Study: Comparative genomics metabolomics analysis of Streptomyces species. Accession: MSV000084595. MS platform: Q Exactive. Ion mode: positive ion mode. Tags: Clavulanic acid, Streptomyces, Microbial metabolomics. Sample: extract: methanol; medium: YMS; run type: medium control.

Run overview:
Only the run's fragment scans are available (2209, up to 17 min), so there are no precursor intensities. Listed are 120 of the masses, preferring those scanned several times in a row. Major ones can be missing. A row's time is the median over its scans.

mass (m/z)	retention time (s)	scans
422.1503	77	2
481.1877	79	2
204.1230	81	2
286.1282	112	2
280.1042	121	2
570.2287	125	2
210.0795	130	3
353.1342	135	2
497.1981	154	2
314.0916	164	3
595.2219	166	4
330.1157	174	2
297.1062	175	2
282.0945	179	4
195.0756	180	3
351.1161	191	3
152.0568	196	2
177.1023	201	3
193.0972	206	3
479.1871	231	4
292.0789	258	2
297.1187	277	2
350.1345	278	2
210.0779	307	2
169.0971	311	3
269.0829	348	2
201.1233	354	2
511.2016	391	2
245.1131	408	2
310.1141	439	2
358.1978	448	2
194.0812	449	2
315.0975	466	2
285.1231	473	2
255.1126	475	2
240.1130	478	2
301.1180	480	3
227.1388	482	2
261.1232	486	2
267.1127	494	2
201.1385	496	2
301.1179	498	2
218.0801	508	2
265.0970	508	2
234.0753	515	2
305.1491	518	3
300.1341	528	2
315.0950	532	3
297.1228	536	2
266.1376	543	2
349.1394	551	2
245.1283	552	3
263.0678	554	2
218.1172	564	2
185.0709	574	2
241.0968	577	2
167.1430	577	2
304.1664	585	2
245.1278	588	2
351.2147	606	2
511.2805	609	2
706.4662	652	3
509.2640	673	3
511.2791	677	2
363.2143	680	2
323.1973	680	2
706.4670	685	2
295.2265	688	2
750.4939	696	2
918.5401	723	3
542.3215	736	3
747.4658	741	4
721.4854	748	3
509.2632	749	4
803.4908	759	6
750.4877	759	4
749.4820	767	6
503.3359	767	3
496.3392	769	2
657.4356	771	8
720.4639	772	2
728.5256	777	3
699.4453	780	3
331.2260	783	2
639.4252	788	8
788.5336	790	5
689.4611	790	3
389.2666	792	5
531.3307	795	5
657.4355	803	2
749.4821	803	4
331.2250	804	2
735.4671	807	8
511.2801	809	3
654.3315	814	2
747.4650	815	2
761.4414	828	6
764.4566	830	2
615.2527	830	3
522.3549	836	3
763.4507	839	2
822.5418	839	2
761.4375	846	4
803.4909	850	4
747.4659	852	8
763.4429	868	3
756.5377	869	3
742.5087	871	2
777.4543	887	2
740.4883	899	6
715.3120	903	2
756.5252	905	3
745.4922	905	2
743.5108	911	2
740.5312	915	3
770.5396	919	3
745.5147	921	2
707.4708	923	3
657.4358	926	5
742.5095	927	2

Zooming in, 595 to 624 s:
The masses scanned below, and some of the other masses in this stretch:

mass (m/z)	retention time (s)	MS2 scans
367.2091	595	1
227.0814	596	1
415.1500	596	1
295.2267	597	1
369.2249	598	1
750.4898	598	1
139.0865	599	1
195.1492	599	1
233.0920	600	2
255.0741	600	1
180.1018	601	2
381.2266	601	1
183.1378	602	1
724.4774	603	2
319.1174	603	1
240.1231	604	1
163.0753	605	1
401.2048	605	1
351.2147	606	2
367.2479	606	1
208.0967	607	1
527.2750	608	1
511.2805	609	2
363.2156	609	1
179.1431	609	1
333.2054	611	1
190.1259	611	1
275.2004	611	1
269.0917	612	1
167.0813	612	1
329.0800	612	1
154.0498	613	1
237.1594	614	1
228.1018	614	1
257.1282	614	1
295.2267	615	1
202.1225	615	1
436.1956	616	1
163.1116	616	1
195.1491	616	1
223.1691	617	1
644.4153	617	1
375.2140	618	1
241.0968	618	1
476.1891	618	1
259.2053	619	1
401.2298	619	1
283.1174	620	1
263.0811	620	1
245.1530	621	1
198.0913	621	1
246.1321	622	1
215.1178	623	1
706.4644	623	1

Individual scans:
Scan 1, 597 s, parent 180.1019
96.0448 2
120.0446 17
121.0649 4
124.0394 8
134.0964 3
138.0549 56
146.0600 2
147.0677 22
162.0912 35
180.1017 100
Likely formula C10H13NO2 ([M+H]+, ion C10H14NO2+).
Peak formulas, by exact mass: 180.1017: precursor; 162.0912: C10H12NO+ (H2O lost); 147.0677: C9H9NO+•; 146.0600: C9H8NO+; 138.0549: C7H8NO2+ (C3H6 lost); 134.0964: C9H12N+ (CH2O2 lost); 124.0394: C6H6NO2+ (C4H8 lost); 121.0649: C8H9O+ (C2H5NO lost); 120.0446: C7H6NO+ (C3H8O lost); 96.0448: C5H6NO+ (C5H8O lost)

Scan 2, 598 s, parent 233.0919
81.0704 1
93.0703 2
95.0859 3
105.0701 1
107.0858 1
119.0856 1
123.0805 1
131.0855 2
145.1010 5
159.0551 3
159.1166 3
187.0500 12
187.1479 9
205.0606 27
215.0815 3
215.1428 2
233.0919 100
[M+H]+ of C12H12N2O3, probably nalidixic acid, CCn1cc(C(=O)O)c(=O)c2ccc(C)nc21. Class: Diazanaphthalenes.
Structure candidates for C12H12N2O3 [M+H]+, most likely first: nalidixic acid, CCn1cc(C(=O)O)c(=O)c2ccc(C)nc21 (0.85); not listed (0.15)
Peak formulas, by exact mass: 233.0919: precursor; 215.0815: C12H11N2O2+ (H2O lost); 205.0606: C10H9N2O3+ (C2H4 lost); 187.0500: C10H7N2O2+ (C2H6O lost); 159.0551: C9H7N2O+ (C3H6O2 lost); 145.1010: C11H13+ (CN2O3 lost); 131.0855: C10H11+; 123.0805: C8H11O+; 119.0856: C9H11+; 107.0858: C8H11+; 105.0701: C8H9+; 93.0703: C7H9+; 81.0704: C6H9+

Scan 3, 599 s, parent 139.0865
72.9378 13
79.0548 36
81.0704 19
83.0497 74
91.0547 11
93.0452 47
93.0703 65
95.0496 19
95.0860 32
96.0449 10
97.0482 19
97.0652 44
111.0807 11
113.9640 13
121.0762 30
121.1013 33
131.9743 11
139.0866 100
Ion formula C7H11N2O+; adduct and structure open.
Peak formulas, by exact mass: 139.0866: precursor; 121.0762: C7H9N2+ (H2O lost); 97.0652: C6H9O+ (CH2N2 lost); 96.0449: C5H6NO+ (C2H5N lost); 95.0496: C6H7O+ (CH4N2 lost); 93.0452: C5H5N2+ (C2H6O lost); 83.0497: C5H7O+ (C2H4N2 lost); 81.0704: C6H9+ (CH2N2O lost); 79.0548: C6H7+ (CH4N2O lost)

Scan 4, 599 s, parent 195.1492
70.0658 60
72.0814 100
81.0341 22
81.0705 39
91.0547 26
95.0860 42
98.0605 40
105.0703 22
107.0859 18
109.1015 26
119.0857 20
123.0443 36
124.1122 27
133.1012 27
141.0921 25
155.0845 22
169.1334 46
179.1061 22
Ion formula C11H19N2O+; adduct and structure open. This scan alone may not settle the call.
Peak formulas, by exact mass: 169.1334: C9H17N2O+ (C2H2 lost); 133.1012: C10H13+ (CH6N2O lost); 124.1122: C8H14N+ (C3H5NO lost); 119.0857: C9H11+ (C2H8N2O lost); 109.1015: C8H13+ (C3H6N2O lost); 107.0859: C8H11+ (C3H8N2O lost); 105.0703: C8H9+ (C3H10N2O lost); 98.0605: C5H8NO+ (C6H11N lost); 95.0860: C7H11+; 91.0547: C7H7+; 81.0705: C6H9+; 81.0341: C5H5O+; 72.0814: C4H10N+; 70.0658: C4H8N+

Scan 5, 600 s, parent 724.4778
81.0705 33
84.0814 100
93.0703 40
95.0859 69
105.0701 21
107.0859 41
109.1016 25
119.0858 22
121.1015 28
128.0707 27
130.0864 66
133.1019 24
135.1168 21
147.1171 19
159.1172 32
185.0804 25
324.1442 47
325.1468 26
Tentative formulas, best first: C43H66NO8+, score 0.73. Top candidate: [M+H]+ of C43H65NO8. Under C43H66NO8+: assigned product ions: 324.1442 C16H22NO6+, 185.0804 C9H13O4+, 159.1172 C12H15+, 147.1171 C11H15+, 135.1168 C10H15+, 133.1019 C10H13+, 130.0864 C6H12NO2+, 128.0707 C6H10NO2+, 121.1015 C9H13+, 119.0858 C9H11+, 109.1016 C8H13+, 107.0859 C8H11+, 105.0701 C8H9+, 95.0859 C7H11+, 93.0703 C7H9+, 84.0814 C5H10N+, 81.0705 C6H9+.

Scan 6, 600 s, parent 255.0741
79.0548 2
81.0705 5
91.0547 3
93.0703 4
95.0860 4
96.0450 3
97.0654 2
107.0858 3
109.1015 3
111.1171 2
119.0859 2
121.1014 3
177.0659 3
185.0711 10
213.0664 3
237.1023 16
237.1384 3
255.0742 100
Ion formula probably C12H12N2NaO3+. Another ion of the same compound would help confirm this.
Peak formulas, by exact mass: 255.0742: precursor; 213.0664: C12H9N2O2+; 185.0711: C11H9N2O+ (CH3NaO2 lost); 177.0659: C9H9N2O2+ (C3H3NaO lost); 119.0859: C9H11+; 107.0858: C8H11+; 97.0654: C6H9O+; 96.0450: C5H6NO+; 93.0703: C7H9+; 91.0547: C7H7+; 81.0705: C6H9+; 79.0548: C6H7+

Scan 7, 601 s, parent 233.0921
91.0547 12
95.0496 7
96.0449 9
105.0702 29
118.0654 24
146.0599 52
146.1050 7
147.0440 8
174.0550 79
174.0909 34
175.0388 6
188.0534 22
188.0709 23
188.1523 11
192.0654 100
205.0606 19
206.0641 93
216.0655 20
Ion formula probably C12H13N2O3+.
Peak formulas, by exact mass: 216.0655: C12H10NO3+ (NH3 lost); 205.0606: C10H9N2O3+ (C2H4 lost); 192.0654: C10H10NO3+ (C2H3N lost); 188.0709: C11H10NO2+ (CH3NO lost); 175.0388: C10H7O3+ (C2H6N2 lost); 174.0909: C11H12NO+ (CHNO2 lost); 174.0550: C10H8NO2+ (C2H5NO lost); 147.0440: C9H7O2+ (C3H6N2O lost); 146.0599: C9H8NO+ (C3H5NO2 lost); 118.0654: C8H8N+; 105.0702: C8H9+; 96.0449: C5H6NO+; 95.0496: C6H7O+; 91.0547: C7H7+

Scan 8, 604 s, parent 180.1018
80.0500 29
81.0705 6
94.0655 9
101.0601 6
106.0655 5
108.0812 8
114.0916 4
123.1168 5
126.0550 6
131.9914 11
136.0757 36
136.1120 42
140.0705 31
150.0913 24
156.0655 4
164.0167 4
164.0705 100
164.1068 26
Ion formula C10H14NO2+; adduct and structure open.
Peak formulas, by exact mass: 164.0705: C9H10NO2+ (CH4 lost); 150.0913: C9H12NO+ (CH2O lost); 140.0705: C7H10NO2+ (C3H4 lost); 136.1120: C9H14N+ (CO2 lost); 136.0757: C8H10NO+ (C2H4O lost); 126.0550: C6H8NO2+ (C4H6 lost); 114.0916: C6H12NO+ (C4H2O lost); 108.0812: C7H10N+ (C3H4O2 lost); 106.0655: C7H8N+ (C3H6O2 lost); 101.0601: C5H9O2+ (C5H5N lost); 94.0655: C6H8N+ (C4H6O2 lost); 81.0705: C6H9+ (C4H5NO2 lost); 80.0500: C5H6N+

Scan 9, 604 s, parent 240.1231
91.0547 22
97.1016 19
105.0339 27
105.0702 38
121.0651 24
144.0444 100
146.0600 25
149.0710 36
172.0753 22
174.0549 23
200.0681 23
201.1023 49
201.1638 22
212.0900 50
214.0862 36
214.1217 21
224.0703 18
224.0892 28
Ion formula probably C12H18NO4+. Another ion of the same compound would help confirm this.
Peak formulas, by exact mass: 174.0549: C10H8NO2+; 172.0753: C11H10NO+; 146.0600: C9H8NO+; 144.0444: C9H6NO+; 121.0651: C8H9O+; 105.0702: C8H9+; 105.0339: C7H5O+; 97.1016: C7H13+; 91.0547: C7H7+

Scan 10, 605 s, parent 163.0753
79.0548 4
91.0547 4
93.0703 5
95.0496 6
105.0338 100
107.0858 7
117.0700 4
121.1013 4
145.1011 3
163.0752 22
Ion formula C10H11O2+; adduct and structure open.
Peak formulas, by exact mass: 163.0752: precursor; 107.0858: C8H11+ (C2O2 lost); 105.0338: C7H5O+ (C3H6O lost); 95.0496: C6H7O+ (C4H4O lost); 93.0703: C7H9+ (C3H2O2 lost)

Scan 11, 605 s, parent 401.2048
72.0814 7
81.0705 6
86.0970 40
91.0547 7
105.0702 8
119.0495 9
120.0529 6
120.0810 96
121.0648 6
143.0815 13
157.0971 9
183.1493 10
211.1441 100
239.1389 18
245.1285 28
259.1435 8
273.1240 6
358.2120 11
By mass alone: 157.0971 C7H13N2O2+, 143.0815 C6H11N2O2+, 121.0648 C8H9O+, 120.0810 C8H10N+, 105.0702 C8H9+, 91.0547 C7H7+, 86.0970 C5H12N+.

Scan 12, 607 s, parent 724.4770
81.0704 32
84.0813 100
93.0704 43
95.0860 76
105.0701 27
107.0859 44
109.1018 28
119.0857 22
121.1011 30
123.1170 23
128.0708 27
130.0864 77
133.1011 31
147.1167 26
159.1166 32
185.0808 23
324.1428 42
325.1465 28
By mass alone: 159.1166 C12H15+, 147.1167 C11H15+, 133.1011 C10H13+, 130.0864 C6H12NO2+, 128.0708 C6H10NO2+, 123.1170 C9H15+, 121.1011 C9H13+, 119.0857 C9H11+, 109.1018 C8H13+, 107.0859 C8H11+, 105.0701 C8H9+, 95.0860 C7H11+, 93.0704 C7H9+, 84.0813 C5H10N+, 81.0704 C6H9+. Tentative formulas, best first: C43H66NO8+, score 0.44.

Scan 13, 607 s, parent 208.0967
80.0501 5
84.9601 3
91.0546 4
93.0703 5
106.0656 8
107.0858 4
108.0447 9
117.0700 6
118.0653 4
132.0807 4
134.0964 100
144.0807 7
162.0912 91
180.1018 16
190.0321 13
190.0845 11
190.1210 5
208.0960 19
Ion formula C11H14NO3+; adduct and structure open.
Structure candidates for C11H13NO3 [M+H]+, most likely first: CC(C)C1C(=O)OCc2ccc(C=O)n21 (0.13); not listed (0.87)
Peak formulas, by exact mass: 208.0960: precursor; 180.1018: C10H14NO2+ (CO lost); 162.0912: C10H12NO+ (CH2O2 lost); 144.0807: C10H10N+ (CH2O2 + H2O lost); 134.0964: C9H12N+ (C2H2O3 lost); 117.0700: C9H9+ (C2H5NO3 lost); 108.0447: C6H6NO+; 106.0656: C7H8N+; 93.0703: C7H9+; 80.0501: C5H6N+

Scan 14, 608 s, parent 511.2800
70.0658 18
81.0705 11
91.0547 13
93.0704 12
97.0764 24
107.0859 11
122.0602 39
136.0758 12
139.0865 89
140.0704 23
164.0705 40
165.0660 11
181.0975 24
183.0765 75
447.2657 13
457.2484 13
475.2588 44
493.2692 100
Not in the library, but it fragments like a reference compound (CC(=O)C1C(C)CC2C1C=CC1C3CC=CC(=O)NCCCc4[nH]c(O)c(c4O)C(=O)C=CC3CC12) offset by +18.0106 = +H2O. Ion formula C29H39N2O6+. Treat the relationship as a lead only.
Peak formulas, by exact mass: 493.2692: C29H37N2O5+ (H2O lost); 475.2588: C29H35N2O4+ (2 H2O lost); 457.2484: C29H33N2O3+ (3 H2O lost); 447.2657: C28H35N2O3+ (CH2O2 + H2O lost); 183.0765: C8H11N2O3+; 181.0975: C9H13N2O2+; 165.0660: C8H9N2O2+; 164.0705: C9H10NO2+; 140.0704: C7H10NO2+; 139.0865: C7H11N2O+; 122.0602: C7H8NO+; 107.0859: C8H11+; 97.0764: C5H9N2+; 93.0704: C7H9+; 91.0547: C7H7+; 70.0658: C4H8N+

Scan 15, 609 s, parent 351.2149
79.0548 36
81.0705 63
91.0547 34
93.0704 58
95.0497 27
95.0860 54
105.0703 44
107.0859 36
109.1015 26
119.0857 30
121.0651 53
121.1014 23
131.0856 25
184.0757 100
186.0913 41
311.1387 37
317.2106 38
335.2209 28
By mass alone: 131.0856 C10H11+, 121.1014 C9H13+, 121.0651 C8H9O+, 119.0857 C9H11+, 109.1015 C8H13+, 107.0859 C8H11+, 105.0703 C8H9+, 95.0860 C7H11+, 95.0497 C6H7O+, 93.0704 C7H9+, 91.0547 C7H7+, 81.0705 C6H9+.

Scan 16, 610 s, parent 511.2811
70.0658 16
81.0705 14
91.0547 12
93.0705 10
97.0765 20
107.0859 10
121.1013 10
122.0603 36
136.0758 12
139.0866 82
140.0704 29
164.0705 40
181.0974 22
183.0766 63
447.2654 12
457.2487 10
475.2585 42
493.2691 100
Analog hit: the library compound | CC(=O)C1C(C)CC2C1C=CC1C3CC=CC(=O)NCCCc4[nH]c(O)c(c4O)C(=O)C=CC3CC12 | [M+H]+ | delta +18.0106 | +H2O. That gives C29H39N2O6+. Likely change: water added: a hydrated form, or a less dehydrated ion of the same compound. The formula is firmer than the structure.
Peak formulas, by exact mass: 493.2691: C29H37N2O5+ (H2O lost); 475.2585: C29H35N2O4+ (2 H2O lost); 457.2487: C29H33N2O3+ (3 H2O lost); 447.2654: C28H35N2O3+ (CH2O2 + H2O lost); 183.0766: C8H11N2O3+; 181.0974: C9H13N2O2+; 164.0705: C9H10NO2+; 140.0704: C7H10NO2+; 139.0866: C7H11N2O+; 122.0603: C7H8NO+; 121.1013: C9H13+; 107.0859: C8H11+; 97.0765: C5H9N2+; 93.0705: C7H9+; 91.0547: C7H7+; 70.0658: C4H8N+

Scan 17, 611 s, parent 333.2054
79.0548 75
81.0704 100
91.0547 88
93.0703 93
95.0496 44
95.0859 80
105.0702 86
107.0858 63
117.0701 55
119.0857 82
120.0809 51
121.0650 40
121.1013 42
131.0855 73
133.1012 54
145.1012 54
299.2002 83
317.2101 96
By mass alone: 145.1012 C11H13+, 133.1012 C10H13+, 131.0855 C10H11+, 121.1013 C9H13+, 121.0650 C8H9O+, 120.0809 C8H10N+, 119.0857 C9H11+, 117.0701 C9H9+, 107.0858 C8H11+, 105.0702 C8H9+, 95.0859 C7H11+, 95.0496 C6H7O+, 93.0703 C7H9+, 91.0547 C7H7+, 81.0704 C6H9+, 79.0548 C6H7+.

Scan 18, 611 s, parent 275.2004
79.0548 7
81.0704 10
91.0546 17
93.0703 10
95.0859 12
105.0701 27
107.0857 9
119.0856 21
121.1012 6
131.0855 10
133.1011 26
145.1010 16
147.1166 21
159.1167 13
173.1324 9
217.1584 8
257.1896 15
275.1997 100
Ion formula C18H27O2+; adduct and structure open. Class: Fatty Acyls.
Peak formulas, by exact mass: 275.1997: precursor; 257.1896: C18H25O+ (H2O lost); 217.1584: C15H21O+ (C3H6O lost); 173.1324: C13H17+; 159.1167: C12H15+; 147.1166: C11H15+; 145.1010: C11H13+; 133.1011: C10H13+; 131.0855: C10H11+; 121.1012: C9H13+; 119.0856: C9H11+; 107.0857: C8H11+; 105.0701: C8H9+; 95.0859: C7H11+; 93.0703: C7H9+; 91.0546: C7H7+; 81.0704: C6H9+; 79.0548: C6H7+

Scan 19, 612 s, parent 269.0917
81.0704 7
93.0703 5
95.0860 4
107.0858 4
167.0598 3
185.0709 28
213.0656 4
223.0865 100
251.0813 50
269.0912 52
Likely formula C15H12N2O3 ([M+H]+, ion C15H13N2O3+).
Structure candidates for C15H12N2O3 [M+H]+, most likely first: 4-oxo-4-(9H-pyrido[3,4-b]indol-1-yl)butanoic acid, O=C(O)CCC(=O)c1nccc2c1[nH]c1ccccc12 (0.43); 4-oxo-4-(9H-pyrido[2,3-b]indol-6-yl)butanoic acid, O=C(O)CCC(=O)c1ccc2[nH]c3ncccc3c2c1 (0.05); not listed (0.52)
Peak formulas, by exact mass: 269.0912: precursor; 251.0813: C15H11N2O2+ (H2O lost); 223.0865: C14H11N2O+ (CH2O2 lost); 185.0709: C11H9N2O+ (C4H4O2 lost); 93.0703: C7H9+

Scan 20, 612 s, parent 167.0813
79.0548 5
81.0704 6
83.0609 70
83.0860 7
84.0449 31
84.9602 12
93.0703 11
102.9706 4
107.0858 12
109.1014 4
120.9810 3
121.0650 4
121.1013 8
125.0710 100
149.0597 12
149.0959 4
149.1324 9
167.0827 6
Ion formula C8H11N2O2+; adduct and structure open.
Structure candidates for C8H10N2O2 [M+H]+, most likely first: N-(5-acetyl-1H-pyrrol-3-yl)acetamide, CC(=O)Nc1c[nH]c(C(C)=O)c1 (0.08); 1-(4-acetylpyrazin-1-yl)ethanone, CC(=O)N1C=CN(C(C)=O)C=C1 (0.07); not listed (0.85)
Peak formulas, by exact mass: 167.0827: precursor; 125.0710: C6H9N2O+ (C2H2O lost); 93.0703: C7H9+ (CH2N2O2 lost); 84.0449: C4H6NO+ (C4H5NO lost); 83.0860: C6H11+ (C2N2O2 lost); 83.0609: C4H7N2+ (C4H4O2 lost); 81.0704: C6H9+ (C2H2N2O2 lost); 79.0548: C6H7+ (C2H4N2O2 lost)

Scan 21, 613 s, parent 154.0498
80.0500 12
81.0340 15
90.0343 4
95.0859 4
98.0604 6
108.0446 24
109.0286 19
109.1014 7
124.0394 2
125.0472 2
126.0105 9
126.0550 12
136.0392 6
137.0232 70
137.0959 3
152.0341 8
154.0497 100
Likely formula C7H7NO3 ([M+H]+, ion C7H8NO3+).
Peak formulas, by exact mass: 154.0497: precursor; 137.0232: C7H5O3+ (NH3 lost); 136.0392: C7H6NO2+ (H2O lost); 126.0550: C6H8NO2+ (CO lost); 109.0286: C6H5O2+ (CH3NO lost); 108.0446: C6H6NO+ (CH2O2 lost); 98.0604: C5H8NO+ (C2O2 lost); 90.0343: C6H4N+ (CH2O2 + H2O lost); 81.0340: C5H5O+ (C2H3NO2 lost); 80.0500: C5H6N+ (C2H2O3 lost)

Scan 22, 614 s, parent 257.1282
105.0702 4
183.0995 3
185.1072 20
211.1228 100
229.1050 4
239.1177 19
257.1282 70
Ion formula C15H17N2O2+; adduct and structure open.
Peak formulas, by exact mass: 257.1282: precursor; 239.1177: C15H15N2O+ (H2O lost); 211.1228: C14H15N2+ (CH2O2 lost); 185.1072: C12H13N2+ (C3H4O2 lost); 105.0702: C8H9+

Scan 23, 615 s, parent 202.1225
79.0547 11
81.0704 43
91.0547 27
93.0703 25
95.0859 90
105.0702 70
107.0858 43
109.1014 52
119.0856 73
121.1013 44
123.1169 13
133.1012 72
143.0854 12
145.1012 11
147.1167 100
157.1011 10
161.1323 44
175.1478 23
Ion formula C13H16NO+; adduct and structure open.
Peak formulas, by exact mass: 157.1011: C12H13+ (CH3NO lost); 147.1167: C11H15+ (C2HNO lost); 145.1012: C11H13+ (C2H3NO lost); 143.0854: C11H11+ (C2H5NO lost); 133.1012: C10H13+ (C3H3NO lost); 121.1013: C9H13+ (C4H3NO lost); 119.0856: C9H11+ (C4H5NO lost); 109.1014: C8H13+ (C5H3NO lost); 107.0858: C8H11+ (C5H5NO lost); 105.0702: C8H9+ (C5H7NO lost); 95.0859: C7H11+; 93.0703: C7H9+; 91.0547: C7H7+; 81.0704: C6H9+; 79.0547: C6H7+

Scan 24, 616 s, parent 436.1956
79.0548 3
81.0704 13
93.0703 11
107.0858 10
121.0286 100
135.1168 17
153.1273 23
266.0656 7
Ion formula C22H30NO8+; adduct and structure open. Class: Carboxylic acids and derivatives.
Peak formulas, by exact mass: 266.0656: C12H12NO6+; 153.1273: C10H17O+; 135.1168: C10H15+; 121.0286: C7H5O2+; 107.0858: C8H11+; 93.0703: C7H9+; 81.0704: C6H9+

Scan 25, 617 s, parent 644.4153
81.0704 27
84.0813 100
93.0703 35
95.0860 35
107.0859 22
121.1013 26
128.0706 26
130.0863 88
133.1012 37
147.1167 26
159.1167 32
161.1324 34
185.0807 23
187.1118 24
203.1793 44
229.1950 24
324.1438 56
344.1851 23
Ion formula C37H58NO8+; adduct and structure open.
Peak formulas, by exact mass: 344.1851: C20H26NO4+; 324.1438: C16H22NO6+; 229.1950: C17H25+; 203.1793: C15H23+; 187.1118: C13H15O+; 185.0807: C9H13O4+; 161.1324: C12H17+; 159.1167: C12H15+; 147.1167: C11H15+; 133.1012: C10H13+; 130.0863: C6H12NO2+; 128.0706: C6H10NO2+; 121.1013: C9H13+; 107.0859: C8H11+; 95.0860: C7H11+; 93.0703: C7H9+; 84.0813: C5H10N+; 81.0704: C6H9+

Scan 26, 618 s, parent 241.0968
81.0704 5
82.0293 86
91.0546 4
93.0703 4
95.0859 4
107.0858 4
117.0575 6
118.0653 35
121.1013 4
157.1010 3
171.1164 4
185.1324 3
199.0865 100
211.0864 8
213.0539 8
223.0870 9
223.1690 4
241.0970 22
Likely formula C14H12N2O2 ([M+H]+, ion C14H13N2O2+).
Peak formulas, by exact mass: 241.0970: precursor; 223.0870: C14H11N2O+ (H2O lost); 211.0864: C13H11N2O+ (CH2O lost); 199.0865: C12H11N2O+ (C2H2O lost); 118.0653: C8H8N+; 93.0703: C7H9+; 82.0293: C4H4NO+; 81.0704: C6H9+

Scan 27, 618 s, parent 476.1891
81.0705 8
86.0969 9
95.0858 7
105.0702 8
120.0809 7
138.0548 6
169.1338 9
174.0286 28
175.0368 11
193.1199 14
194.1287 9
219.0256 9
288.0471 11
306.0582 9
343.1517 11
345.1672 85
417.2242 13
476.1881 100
Likely formula C22H31NO9 ([M+Na]+, ion C22H31NNaO9+).
Peak formulas, by exact mass: 476.1881: precursor; 345.1672: C18H26NaO5+; 343.1517: C18H24NaO5+; 306.0582: C12H13NNaO7+; 288.0471: C11H12O9+•; 193.1199: C10H18NaO2+; 175.0368: C8H8NaO3+; 174.0286: C8H7NaO3+•; 138.0548: C7H8NO2+; 120.0809: C8H10N+; 105.0702: C8H9+; 95.0858: C7H11+; 86.0969: C5H12N+; 81.0705: C6H9+

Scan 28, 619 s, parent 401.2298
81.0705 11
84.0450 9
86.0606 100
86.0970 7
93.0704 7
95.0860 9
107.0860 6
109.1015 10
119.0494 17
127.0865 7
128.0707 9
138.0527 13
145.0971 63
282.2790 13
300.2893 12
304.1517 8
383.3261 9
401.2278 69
By mass alone: 145.0971 C6H13N2O2+, 128.0707 C6H10NO2+, 127.0865 C6H11N2O+, 109.1015 C8H13+, 107.0860 C8H11+, 95.0860 C7H11+, 93.0704 C7H9+, 86.0606 C4H8NO+, 84.0450 C4H6NO+, 81.0705 C6H9+.

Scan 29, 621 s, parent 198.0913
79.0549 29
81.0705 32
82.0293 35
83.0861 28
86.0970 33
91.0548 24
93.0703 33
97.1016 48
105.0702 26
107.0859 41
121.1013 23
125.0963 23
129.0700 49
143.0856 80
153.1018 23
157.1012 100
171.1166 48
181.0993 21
Ion formula probably C13H12NO+. Another ion of the same compound would help confirm this.

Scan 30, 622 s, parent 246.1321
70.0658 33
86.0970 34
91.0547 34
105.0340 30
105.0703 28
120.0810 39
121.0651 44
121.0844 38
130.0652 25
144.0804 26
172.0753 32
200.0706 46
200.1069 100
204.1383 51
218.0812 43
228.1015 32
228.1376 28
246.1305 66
By mass alone: 130.0652 C9H8N+, 120.0810 C8H10N+, 105.0703 C8H9+, 91.0547 C7H7+, 86.0970 C5H12N+.

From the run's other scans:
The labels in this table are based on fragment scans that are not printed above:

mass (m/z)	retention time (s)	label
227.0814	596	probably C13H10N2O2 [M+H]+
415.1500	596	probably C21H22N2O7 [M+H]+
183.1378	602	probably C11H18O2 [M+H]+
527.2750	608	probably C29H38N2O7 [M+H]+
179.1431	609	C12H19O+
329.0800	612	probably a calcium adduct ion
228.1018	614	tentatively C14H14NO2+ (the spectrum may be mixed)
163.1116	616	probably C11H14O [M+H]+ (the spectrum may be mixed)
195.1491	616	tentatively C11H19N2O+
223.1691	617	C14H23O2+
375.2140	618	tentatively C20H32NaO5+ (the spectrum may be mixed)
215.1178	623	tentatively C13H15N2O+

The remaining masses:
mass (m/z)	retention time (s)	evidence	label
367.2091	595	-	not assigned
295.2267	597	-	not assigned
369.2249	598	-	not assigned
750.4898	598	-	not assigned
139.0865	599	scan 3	C7H11N2O+
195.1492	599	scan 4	probably C11H19N2O+
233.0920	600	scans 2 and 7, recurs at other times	likely nalidixic acid, C12H12N2O3 [M+H]+ (perhaps background, or a peak's tail)
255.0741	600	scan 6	tentatively C12H12N2NaO3+
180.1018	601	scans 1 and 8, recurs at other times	probably C10H13NO2 [M+H]+ (perhaps background, or a peak's tail)
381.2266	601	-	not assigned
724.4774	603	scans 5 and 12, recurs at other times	not assigned (perhaps background, or a peak's tail)
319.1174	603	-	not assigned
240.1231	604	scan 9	tentatively C12H18NO4+
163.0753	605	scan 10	C10H11O2+
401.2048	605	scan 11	not assigned
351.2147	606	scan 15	not assigned
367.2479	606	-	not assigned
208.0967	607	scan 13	C11H14NO3+
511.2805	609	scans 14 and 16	C29H39N2O6+
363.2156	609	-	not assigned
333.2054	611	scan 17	not assigned
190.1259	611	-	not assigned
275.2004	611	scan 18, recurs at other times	C18H27O2+ (perhaps background, or a peak's tail)
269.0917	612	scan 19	probably C15H12N2O3 [M+H]+
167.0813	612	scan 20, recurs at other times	C8H11N2O2+ (perhaps background, or a peak's tail)
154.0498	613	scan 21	probably C7H7NO3 [M+H]+
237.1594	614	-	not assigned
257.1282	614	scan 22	C15H17N2O2+
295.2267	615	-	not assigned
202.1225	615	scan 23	C13H16NO+
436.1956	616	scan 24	C22H30NO8+
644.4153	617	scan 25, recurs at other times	C37H58NO8+ (perhaps background, or a peak's tail)
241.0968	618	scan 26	probably C14H12N2O2 [M+H]+
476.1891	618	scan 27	probably C22H31NO9 [M+Na]+
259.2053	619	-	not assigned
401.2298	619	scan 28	not assigned
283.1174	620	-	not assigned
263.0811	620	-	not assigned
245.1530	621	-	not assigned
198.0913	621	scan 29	tentatively C13H12NO+
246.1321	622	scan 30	not assigned
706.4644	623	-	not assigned